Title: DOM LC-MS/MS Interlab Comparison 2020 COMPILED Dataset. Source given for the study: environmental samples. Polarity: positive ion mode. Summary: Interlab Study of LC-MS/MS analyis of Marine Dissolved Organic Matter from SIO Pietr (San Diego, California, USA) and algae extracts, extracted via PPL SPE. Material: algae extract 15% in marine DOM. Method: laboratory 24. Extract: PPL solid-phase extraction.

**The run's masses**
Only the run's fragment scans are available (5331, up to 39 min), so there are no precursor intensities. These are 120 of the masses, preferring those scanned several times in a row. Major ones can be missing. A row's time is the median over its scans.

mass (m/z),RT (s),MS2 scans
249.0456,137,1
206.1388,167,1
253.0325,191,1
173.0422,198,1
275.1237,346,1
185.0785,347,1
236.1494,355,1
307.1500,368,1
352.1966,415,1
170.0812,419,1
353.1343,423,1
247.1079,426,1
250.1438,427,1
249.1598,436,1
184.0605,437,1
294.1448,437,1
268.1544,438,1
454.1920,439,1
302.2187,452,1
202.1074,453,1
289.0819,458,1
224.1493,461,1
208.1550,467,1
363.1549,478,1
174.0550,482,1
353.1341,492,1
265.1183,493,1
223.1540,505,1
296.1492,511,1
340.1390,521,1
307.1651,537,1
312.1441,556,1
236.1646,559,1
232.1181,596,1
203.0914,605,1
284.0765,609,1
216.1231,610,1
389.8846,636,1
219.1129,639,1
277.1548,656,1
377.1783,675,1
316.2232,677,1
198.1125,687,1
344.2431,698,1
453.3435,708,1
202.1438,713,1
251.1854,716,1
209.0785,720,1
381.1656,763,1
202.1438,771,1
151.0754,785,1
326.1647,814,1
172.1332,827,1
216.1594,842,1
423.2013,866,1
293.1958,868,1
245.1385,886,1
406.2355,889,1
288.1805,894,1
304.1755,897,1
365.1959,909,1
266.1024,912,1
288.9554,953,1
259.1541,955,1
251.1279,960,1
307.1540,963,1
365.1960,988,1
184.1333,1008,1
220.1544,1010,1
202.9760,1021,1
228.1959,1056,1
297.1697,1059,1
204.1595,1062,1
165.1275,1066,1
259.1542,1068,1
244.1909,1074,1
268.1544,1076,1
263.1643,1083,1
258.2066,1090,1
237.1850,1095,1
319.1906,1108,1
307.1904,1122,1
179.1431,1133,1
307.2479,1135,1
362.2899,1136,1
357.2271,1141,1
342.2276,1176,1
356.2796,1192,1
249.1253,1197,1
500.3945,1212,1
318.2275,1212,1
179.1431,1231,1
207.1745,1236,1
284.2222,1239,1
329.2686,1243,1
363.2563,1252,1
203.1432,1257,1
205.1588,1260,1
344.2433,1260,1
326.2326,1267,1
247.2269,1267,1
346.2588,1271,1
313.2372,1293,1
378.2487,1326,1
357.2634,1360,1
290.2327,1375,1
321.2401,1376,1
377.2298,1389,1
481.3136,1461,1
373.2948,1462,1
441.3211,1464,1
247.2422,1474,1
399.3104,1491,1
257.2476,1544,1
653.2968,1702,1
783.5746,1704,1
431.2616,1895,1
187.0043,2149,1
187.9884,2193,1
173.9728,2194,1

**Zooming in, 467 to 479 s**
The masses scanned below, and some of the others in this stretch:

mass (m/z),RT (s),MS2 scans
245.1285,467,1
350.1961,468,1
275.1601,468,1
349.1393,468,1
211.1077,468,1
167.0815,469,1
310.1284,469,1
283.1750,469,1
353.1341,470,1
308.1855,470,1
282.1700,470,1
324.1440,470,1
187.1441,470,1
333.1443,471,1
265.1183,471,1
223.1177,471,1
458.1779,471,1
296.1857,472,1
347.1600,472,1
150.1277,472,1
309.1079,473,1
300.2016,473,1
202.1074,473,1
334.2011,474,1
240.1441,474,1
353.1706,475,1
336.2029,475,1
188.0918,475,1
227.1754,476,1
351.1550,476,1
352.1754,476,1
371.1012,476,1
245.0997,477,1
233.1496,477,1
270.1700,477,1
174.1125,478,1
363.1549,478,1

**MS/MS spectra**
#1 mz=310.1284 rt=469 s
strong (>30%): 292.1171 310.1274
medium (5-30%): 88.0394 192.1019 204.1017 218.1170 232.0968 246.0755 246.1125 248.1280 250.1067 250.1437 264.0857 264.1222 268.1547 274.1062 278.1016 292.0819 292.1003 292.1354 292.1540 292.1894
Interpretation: Likely formula C15H19NO6 ([M+H]+, ion C15H20NO6+).

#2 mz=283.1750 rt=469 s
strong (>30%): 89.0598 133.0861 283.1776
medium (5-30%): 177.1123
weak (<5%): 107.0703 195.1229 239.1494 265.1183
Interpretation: [M+H]+, C12H26O7, OCCOCCOCCOCCOCCOCCO, Hexaethylene glycol [level 2].
Annotated peaks: 283.1776 C12H27O7+ precursor | 239.1494 C10H23O6+ loss of C2H4O | 195.1229 C8H19O5+ (*OCCOCCOCCOCCO) | 177.1123 C8H17O4+ (*CCOCCOCCOCCO) | 133.0861 C6H13O3+ (*CCOCCOCCO) | 89.0598 C4H9O2+ (*CCOCCO)

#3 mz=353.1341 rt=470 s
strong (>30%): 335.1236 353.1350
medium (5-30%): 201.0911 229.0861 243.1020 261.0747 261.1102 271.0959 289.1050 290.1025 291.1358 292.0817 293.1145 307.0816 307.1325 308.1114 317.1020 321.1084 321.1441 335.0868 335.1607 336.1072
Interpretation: Ion formula probably C16H21N2O7+. A better scan would help confirm this.
Annotated peaks: 353.1350 C16H21N2O7+ precursor | 336.1072 C16H18NO7+ loss of NH3 | 335.1236 C16H19N2O6+ loss of H2O | 321.1084 C15H17N2O6+ loss of CH4O | 307.0816 C15H15O7+ loss of CH6N2 | 292.0817 C14H14NO6+ loss of C2H7NO | 290.1025 C15H16NO5+ loss of CH5NO2 | 243.1020 C15H15O3+ loss of CH6N2O4 | 229.0861 C14H13O3+ loss of C2H8N2O4 | 201.0911 C13H13O2+ loss of C3H8N2O5

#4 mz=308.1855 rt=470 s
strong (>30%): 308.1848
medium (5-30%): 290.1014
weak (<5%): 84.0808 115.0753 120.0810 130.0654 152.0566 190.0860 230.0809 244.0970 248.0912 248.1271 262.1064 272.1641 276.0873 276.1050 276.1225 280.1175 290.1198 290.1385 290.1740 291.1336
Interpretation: Ion formula probably C17H26NO4+. The call may need more than this one scan.

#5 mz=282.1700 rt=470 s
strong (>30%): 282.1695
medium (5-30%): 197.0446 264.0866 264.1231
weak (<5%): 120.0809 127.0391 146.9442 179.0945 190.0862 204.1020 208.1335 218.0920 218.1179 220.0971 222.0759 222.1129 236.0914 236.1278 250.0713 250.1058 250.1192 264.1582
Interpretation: Ion formula probably C15H24NO4+.

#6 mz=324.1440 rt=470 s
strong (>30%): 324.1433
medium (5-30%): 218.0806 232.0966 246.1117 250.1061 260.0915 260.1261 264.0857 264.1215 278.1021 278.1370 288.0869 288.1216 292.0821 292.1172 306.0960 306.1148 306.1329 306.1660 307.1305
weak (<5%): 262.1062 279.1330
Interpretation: Ion formula probably C16H22NO6+. The call may need more than this one scan.

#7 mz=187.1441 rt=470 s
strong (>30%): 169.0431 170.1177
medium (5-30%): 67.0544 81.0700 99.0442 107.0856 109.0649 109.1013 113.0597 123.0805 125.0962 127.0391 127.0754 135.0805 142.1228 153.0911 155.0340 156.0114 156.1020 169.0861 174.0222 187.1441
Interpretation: Ion formula probably C9H19N2O2+. The call may need more than this one scan.
Chance of each structure for C9H18N2O2 [M+H]+: nonanediamide, NC(=O)CCCCCCCC(N)=O: 0.27 | none of these: 0.73
Annotated peaks: 187.1441 C9H19N2O2+ precursor | 170.1177 C9H16NO2+ loss of NH3 | 156.1020 C8H14NO2+ loss of CH5N | 142.1228 C8H16NO+ loss of CH3NO | 127.0754 C7H11O2+ loss of C2H8N2 | 125.0962 C8H13O+ loss of CH6N2O | 123.0805 C8H11O+ | 113.0597 C6H9O2+ loss of C3H10N2 | 109.1013 C8H13+ loss of CH6N2O2 | 109.0649 C7H9O+ | 107.0856 C8H11+ | 99.0442 C5H7O2+ loss of C4H12N2 | 81.0700 C6H9+ loss of C3H10N2O2 | 67.0544 C5H7+ loss of C4H12N2O2

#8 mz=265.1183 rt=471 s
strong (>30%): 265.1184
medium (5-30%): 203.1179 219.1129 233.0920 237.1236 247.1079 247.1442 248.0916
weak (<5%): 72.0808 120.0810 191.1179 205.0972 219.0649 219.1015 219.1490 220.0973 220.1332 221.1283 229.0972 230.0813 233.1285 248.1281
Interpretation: Likely formula C13H16N2O4 ([M+H]+, ion C13H17N2O4+). A better scan would help confirm this.
Annotated peaks: 265.1184 C13H17N2O4+ precursor | 248.0916 C13H14NO4+ loss of NH3 | 247.1079 C13H15N2O3+ loss of H2O | 237.1236 C12H17N2O3+ loss of CO | 233.0920 C12H13N2O3+ loss of CH4O | 230.0813 C13H12NO3+ loss of H2O + NH3 | 229.0972 C13H13N2O2+ loss of 2 H2O | 221.1283 C12H17N2O2+ loss of CO2 | 220.0973 C12H14NO3+ loss of CH3NO | 219.1129 C12H15N2O2+ loss of CH2O2 | 219.0649 C12H11O4+ loss of CH6N2 | 205.0972 C11H13N2O2+ loss of C2H4O2 | 203.1179 C12H15N2O+ loss of CH2O3 | 191.1179 C11H15N2O+ loss of C2H2O3 | 120.0810 C8H10N+ loss of C5H7NO4 | 72.0808 C4H10N+ loss of C9H7NO4

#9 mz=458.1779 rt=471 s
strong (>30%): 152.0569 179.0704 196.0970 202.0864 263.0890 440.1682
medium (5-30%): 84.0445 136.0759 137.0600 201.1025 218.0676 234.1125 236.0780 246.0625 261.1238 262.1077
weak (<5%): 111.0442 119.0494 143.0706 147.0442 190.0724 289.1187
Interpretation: Likely formula C20H23N7O6 ([M+H]+, ion C20H24N7O6+). Likely class: Carboxylic acids and derivatives.
Annotated peaks: 440.1682 C20H22N7O5+ loss of H2O | 289.1187 C15H17N2O4+ loss of C5H7N5O2 | 263.0890 C10H11N6O3+ loss of C10H13NO3 | 262.1077 C14H16NO4+ loss of C6H8N6O2 | 261.1238 C14H17N2O3+ loss of C6H7N5O3 | 246.0625 C10H8N5O3+ | 236.0780 C9H10N5O3+ | 234.1125 C13H16NO3+ | 218.0676 C9H8N5O2+ | 202.0864 C12H12NO2+ | 201.1025 C12H13N2O+ | 196.0970 C10H14NO3+ | 179.0704 C10H11O3+ | 152.0569 C5H6N5O+ | 147.0442 C9H7O2+ | 137.0600 C8H9O2+ | 136.0759 C8H10NO+ | 111.0442 C6H7O2+ | 84.0445 C4H6NO+

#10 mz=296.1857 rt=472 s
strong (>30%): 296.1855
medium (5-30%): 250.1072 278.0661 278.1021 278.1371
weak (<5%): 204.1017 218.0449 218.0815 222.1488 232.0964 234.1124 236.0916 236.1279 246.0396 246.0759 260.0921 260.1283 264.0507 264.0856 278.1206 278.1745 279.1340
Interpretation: Ion formula probably C16H26NO4+. Another ion of the same compound would help confirm this.

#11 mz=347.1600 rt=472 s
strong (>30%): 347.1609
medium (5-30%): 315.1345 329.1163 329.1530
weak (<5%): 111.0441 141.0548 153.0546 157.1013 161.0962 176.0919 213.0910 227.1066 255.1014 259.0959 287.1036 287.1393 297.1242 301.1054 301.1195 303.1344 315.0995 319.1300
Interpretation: Ion formula probably C18H23N2O5+.
Annotated peaks: 347.1609 C18H23N2O5+ precursor | 319.1300 C16H19N2O5+ loss of C2H4 | 315.1345 C17H19N2O4+ loss of CH4O | 303.1344 C16H19N2O4+ loss of C2H4O | 301.1195 C16H17N2O4+ loss of C2H6O | 297.1242 C17H17N2O3+ | 287.1393 C16H19N2O3+ loss of C2H4O2 | 287.1036 C15H15N2O4+ loss of C3H8O | 259.0959 C15H15O4+ loss of C3H8N2O | 255.1014 C16H15O3+ loss of C2H8N2O2 | 227.1066 C15H15O2+ loss of C3H8N2O3 | 213.0910 C14H13O2+ loss of C4H10N2O3 | 176.0919 C7H14NO4+ loss of C11H9NO | 161.0962 C11H13O+ loss of C7H10N2O4 | 157.1013 C12H13+ loss of C6H10N2O5 | 153.0546 C8H9O3+ loss of C10H14N2O2 | 141.0548 C7H9O3+ | 111.0441 C6H7O2+

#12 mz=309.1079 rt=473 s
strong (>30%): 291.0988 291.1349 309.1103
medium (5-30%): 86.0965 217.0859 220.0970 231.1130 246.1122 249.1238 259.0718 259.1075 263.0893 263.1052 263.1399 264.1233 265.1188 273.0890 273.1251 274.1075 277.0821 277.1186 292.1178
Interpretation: Ion formula probably C14H17N2O6+. The call may need more than this one scan.

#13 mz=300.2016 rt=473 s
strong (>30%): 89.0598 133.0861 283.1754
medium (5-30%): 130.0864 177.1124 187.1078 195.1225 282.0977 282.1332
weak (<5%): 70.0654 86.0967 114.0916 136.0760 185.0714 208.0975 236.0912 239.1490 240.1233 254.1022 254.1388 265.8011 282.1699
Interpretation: Appears at about the same time as scan 2, and together they fit one molecule, C12H26O7, as [M+H]+ there and [M+NH4]+ here. So this ion is probably C12H30NO7+.
Annotated peaks: 283.1754 C12H27O7+ loss of NH3 | 239.1490 C10H23O6+ loss of C2H7NO | 195.1225 C8H19O5+ loss of C4H11NO2 | 133.0861 C6H13O3+ | 89.0598 C4H9O2+

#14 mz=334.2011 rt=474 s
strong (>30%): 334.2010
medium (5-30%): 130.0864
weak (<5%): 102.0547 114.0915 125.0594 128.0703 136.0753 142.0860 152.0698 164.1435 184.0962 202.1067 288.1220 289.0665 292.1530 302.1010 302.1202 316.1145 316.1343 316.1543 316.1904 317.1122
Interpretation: Ion formula probably C19H28NO4+. A better scan would help confirm this.

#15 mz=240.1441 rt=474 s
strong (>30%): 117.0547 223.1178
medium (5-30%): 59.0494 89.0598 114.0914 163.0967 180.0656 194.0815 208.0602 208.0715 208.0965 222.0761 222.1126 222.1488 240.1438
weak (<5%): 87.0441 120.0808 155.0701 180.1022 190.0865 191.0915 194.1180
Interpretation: Tentatively methyl 2-[2-[2-(2-hydroxyethoxy)ethoxy]ethoxy]acetate, COC(=O)COCCOCCOCCO or a related isomer (C9H18O6, [M+NH4]+).
Chance of each structure for C9H18O6 [M+NH4]+: methyl 2-[2-[2-(2-hydroxyethoxy)ethoxy]ethoxy]acetate, COC(=O)COCCOCCOCCO: 0.44 | 2-[2-(2-hydroxyethoxy)ethoxy]ethyl 2-methoxyacetate, COCC(=O)OCCOCCOCCO: 0.04 | none of these: 0.52
Annotated peaks: 240.1438 C9H22NO6+ precursor | 223.1178 C9H19O6+ loss of NH3 | 191.0915 C8H15O5+ | 163.0967 C7H15O4+ loss of C2H7NO2 | 117.0547 C5H9O3+ | 89.0598 C4H9O2+ loss of C5H13NO4 | 87.0441 C4H7O2+ | 59.0494 C3H7O+ loss of C6H15NO5

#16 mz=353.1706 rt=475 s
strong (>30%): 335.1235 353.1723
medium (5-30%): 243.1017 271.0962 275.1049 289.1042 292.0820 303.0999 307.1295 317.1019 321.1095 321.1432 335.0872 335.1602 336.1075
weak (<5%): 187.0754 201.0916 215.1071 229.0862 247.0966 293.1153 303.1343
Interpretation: Likely metal adduct ion.

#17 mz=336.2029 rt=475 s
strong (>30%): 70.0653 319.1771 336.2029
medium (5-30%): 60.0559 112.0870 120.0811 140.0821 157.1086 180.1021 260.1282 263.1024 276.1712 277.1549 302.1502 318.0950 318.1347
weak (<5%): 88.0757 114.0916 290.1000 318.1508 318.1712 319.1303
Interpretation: Likely formula C16H25N5O3 ([M+H]+, ion C16H26N5O3+). Likely class: Carboxylic acids and derivatives.
Annotated peaks: 336.2029 C16H26N5O3+ precursor | 319.1771 C16H23N4O3+ loss of NH3 | 277.1549 C15H21N2O3+ loss of CH5N3 | 276.1712 C15H22N3O2+ loss of CH4N2O | 180.1021 C10H14NO2+ loss of C6H12N4O | 157.1086 C6H13N4O+ loss of C10H13NO2 | 140.0821 C6H10N3O+ loss of C10H16N2O2 | 120.0811 C8H10N+ | 112.0870 C5H10N3+ | 88.0757 C4H10NO+ | 70.0653 C4H8N+

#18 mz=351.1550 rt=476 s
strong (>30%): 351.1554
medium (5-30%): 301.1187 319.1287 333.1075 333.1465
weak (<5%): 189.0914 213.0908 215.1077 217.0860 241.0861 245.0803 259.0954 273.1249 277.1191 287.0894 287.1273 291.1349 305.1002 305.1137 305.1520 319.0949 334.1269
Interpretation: Ion formula C17H23N2O6+; adduct and structure open.
Annotated peaks: 351.1554 C17H23N2O6+ precursor | 319.1287 C16H19N2O5+ loss of CH4O | 305.1137 C15H17N2O5+ loss of C2H6O | 301.1187 C16H17N2O4+ | 291.1349 C15H19N2O4+ loss of C2H4O2 | 277.1191 C14H17N2O4+ loss of C3H6O2 | 245.0803 C14H13O4+ loss of C3H10N2O2 | 241.0861 C15H13O3+ | 217.0860 C13H13O3+ loss of C4H10N2O3 | 215.1077 C14H15O2+ loss of C3H8N2O4 | 213.0908 C14H13O2+ loss of C3H10N2O4 | 189.0914 C12H13O2+ loss of C5H10N2O4

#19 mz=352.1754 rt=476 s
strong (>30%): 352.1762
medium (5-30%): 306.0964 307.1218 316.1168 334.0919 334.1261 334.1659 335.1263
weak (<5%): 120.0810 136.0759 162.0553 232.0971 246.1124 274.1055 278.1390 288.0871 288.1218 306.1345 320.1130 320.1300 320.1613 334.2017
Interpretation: Ion formula probably C18H26NO6+.

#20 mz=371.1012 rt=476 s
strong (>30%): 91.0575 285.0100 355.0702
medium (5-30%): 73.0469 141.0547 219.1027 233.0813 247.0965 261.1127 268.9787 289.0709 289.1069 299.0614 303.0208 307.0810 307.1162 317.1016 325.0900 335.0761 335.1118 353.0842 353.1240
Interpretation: Likely siloxane background ion.

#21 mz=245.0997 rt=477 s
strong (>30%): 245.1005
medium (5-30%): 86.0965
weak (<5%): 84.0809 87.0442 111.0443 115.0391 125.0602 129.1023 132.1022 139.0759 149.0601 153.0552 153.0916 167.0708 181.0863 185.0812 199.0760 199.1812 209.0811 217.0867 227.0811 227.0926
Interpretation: Low-mass fragments fit 129.1023 C6H13N2O+, 87.0442 C4H7O2+, 86.0965 C5H12N+, 84.0809 C5H10N+. Commonly read as 86.0965 (leucine or isoleucine immonium), though other structures fit. Candidate ion formulas, none certain: C7H13N6O4+ 0.53. Top candidate: [M+H]+ of C7H12N6O4.

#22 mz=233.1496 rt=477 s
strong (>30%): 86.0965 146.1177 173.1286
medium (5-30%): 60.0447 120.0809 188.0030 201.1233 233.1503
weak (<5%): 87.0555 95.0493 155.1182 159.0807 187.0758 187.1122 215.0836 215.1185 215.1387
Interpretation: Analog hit: Serylleucine | CC(C)CC(NC(=O)C(N)CO)C(=O)O | [M+H]+ | delta +14.0157 | +CH2. 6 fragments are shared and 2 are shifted. So [M+H]+ of C10H20N2O4. Likely change: one more CH2 (methylated form or homolog). The formula is firmer than the structure.
Annotated peaks: 233.1503 C10H21N2O4+ precursor | 215.1387 C10H19N2O3+ loss of H2O | 201.1233 C9H17N2O3+ loss of CH4O | 173.1286 C8H17N2O2+ loss of C2H4O2 | 155.1182 C8H15N2O+ loss of C2H6O3 | 146.1177 C7H16NO2+ loss of C3H5NO2 | 87.0555 C3H7N2O+ loss of C7H14O3 | 86.0965 C5H12N+ loss of C5H9NO4 | 60.0447 C2H6NO+ loss of C8H15NO3

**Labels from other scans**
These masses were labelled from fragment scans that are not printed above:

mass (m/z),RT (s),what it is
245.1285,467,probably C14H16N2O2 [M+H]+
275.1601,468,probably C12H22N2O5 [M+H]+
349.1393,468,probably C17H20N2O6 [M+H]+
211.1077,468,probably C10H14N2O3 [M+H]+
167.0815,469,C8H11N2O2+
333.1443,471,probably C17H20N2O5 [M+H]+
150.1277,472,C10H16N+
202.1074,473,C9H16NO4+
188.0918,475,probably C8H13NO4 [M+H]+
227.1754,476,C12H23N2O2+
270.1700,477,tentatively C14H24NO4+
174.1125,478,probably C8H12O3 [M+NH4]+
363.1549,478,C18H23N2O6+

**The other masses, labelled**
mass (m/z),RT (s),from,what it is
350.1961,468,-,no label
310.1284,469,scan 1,probably C15H19NO6 [M+H]+
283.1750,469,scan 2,"putatively Hexaethylene glycol, C12H26O7 [M+H]+, usually a lab contaminant"
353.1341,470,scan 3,tentatively C16H21N2O7+
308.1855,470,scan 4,tentatively C17H26NO4+
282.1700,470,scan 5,tentatively C15H24NO4+
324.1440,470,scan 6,tentatively C16H22NO6+
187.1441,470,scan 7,tentatively C9H19N2O2+
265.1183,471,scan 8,probably C13H16N2O4 [M+H]+
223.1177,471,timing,"probably [M+H]+ of the molecule that gives 240.1441 (C9H18O6), usually a lab contaminant"
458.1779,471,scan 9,probably C20H23N7O6 [M+H]+
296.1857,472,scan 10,tentatively C16H26NO4+
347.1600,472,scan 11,tentatively C18H23N2O5+
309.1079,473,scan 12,tentatively C14H17N2O6+
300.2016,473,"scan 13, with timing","probably [M+NH4]+ of the molecule that gives 283.1750 (putatively Hexaethylene glycol), usually a lab contaminant"
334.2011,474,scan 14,tentatively C19H28NO4+
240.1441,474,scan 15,"tentatively methyl 2-[2-[2-(2-hydroxyethoxy)ethoxy]ethoxy]acetate or an isomer, C9H18O6 [M+NH4]+, usually a lab contaminant"
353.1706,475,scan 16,probably a metal adduct ion
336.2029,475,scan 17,probably C16H25N5O3 [M+H]+
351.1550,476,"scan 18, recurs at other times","C17H23N2O6+ (perhaps background, or a peak's tail)"
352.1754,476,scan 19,tentatively C18H26NO6+
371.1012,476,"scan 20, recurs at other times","probably a siloxane background ion (perhaps background, or a peak's tail)"
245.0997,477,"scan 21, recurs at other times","no label (perhaps background, or a peak's tail)"
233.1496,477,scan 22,probably C10H20N2O4 [M+H]+

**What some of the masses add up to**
- At 469 s, 2 masses probably come from one molecule, putatively Hexaethylene glycol (C12H26O7), usually a lab contaminant: 283.1750 [M+H]+ and 300.2016 [M+NH4]+.
- At 474 s, 2 masses probably come from one molecule, tentatively methyl 2-[2-[2-(2-hydroxyethoxy)ethoxy]ethoxy]acetate or an isomer (C9H18O6), usually a lab contaminant: 240.1441 [M+NH4]+ and 223.1177 [M+H]+.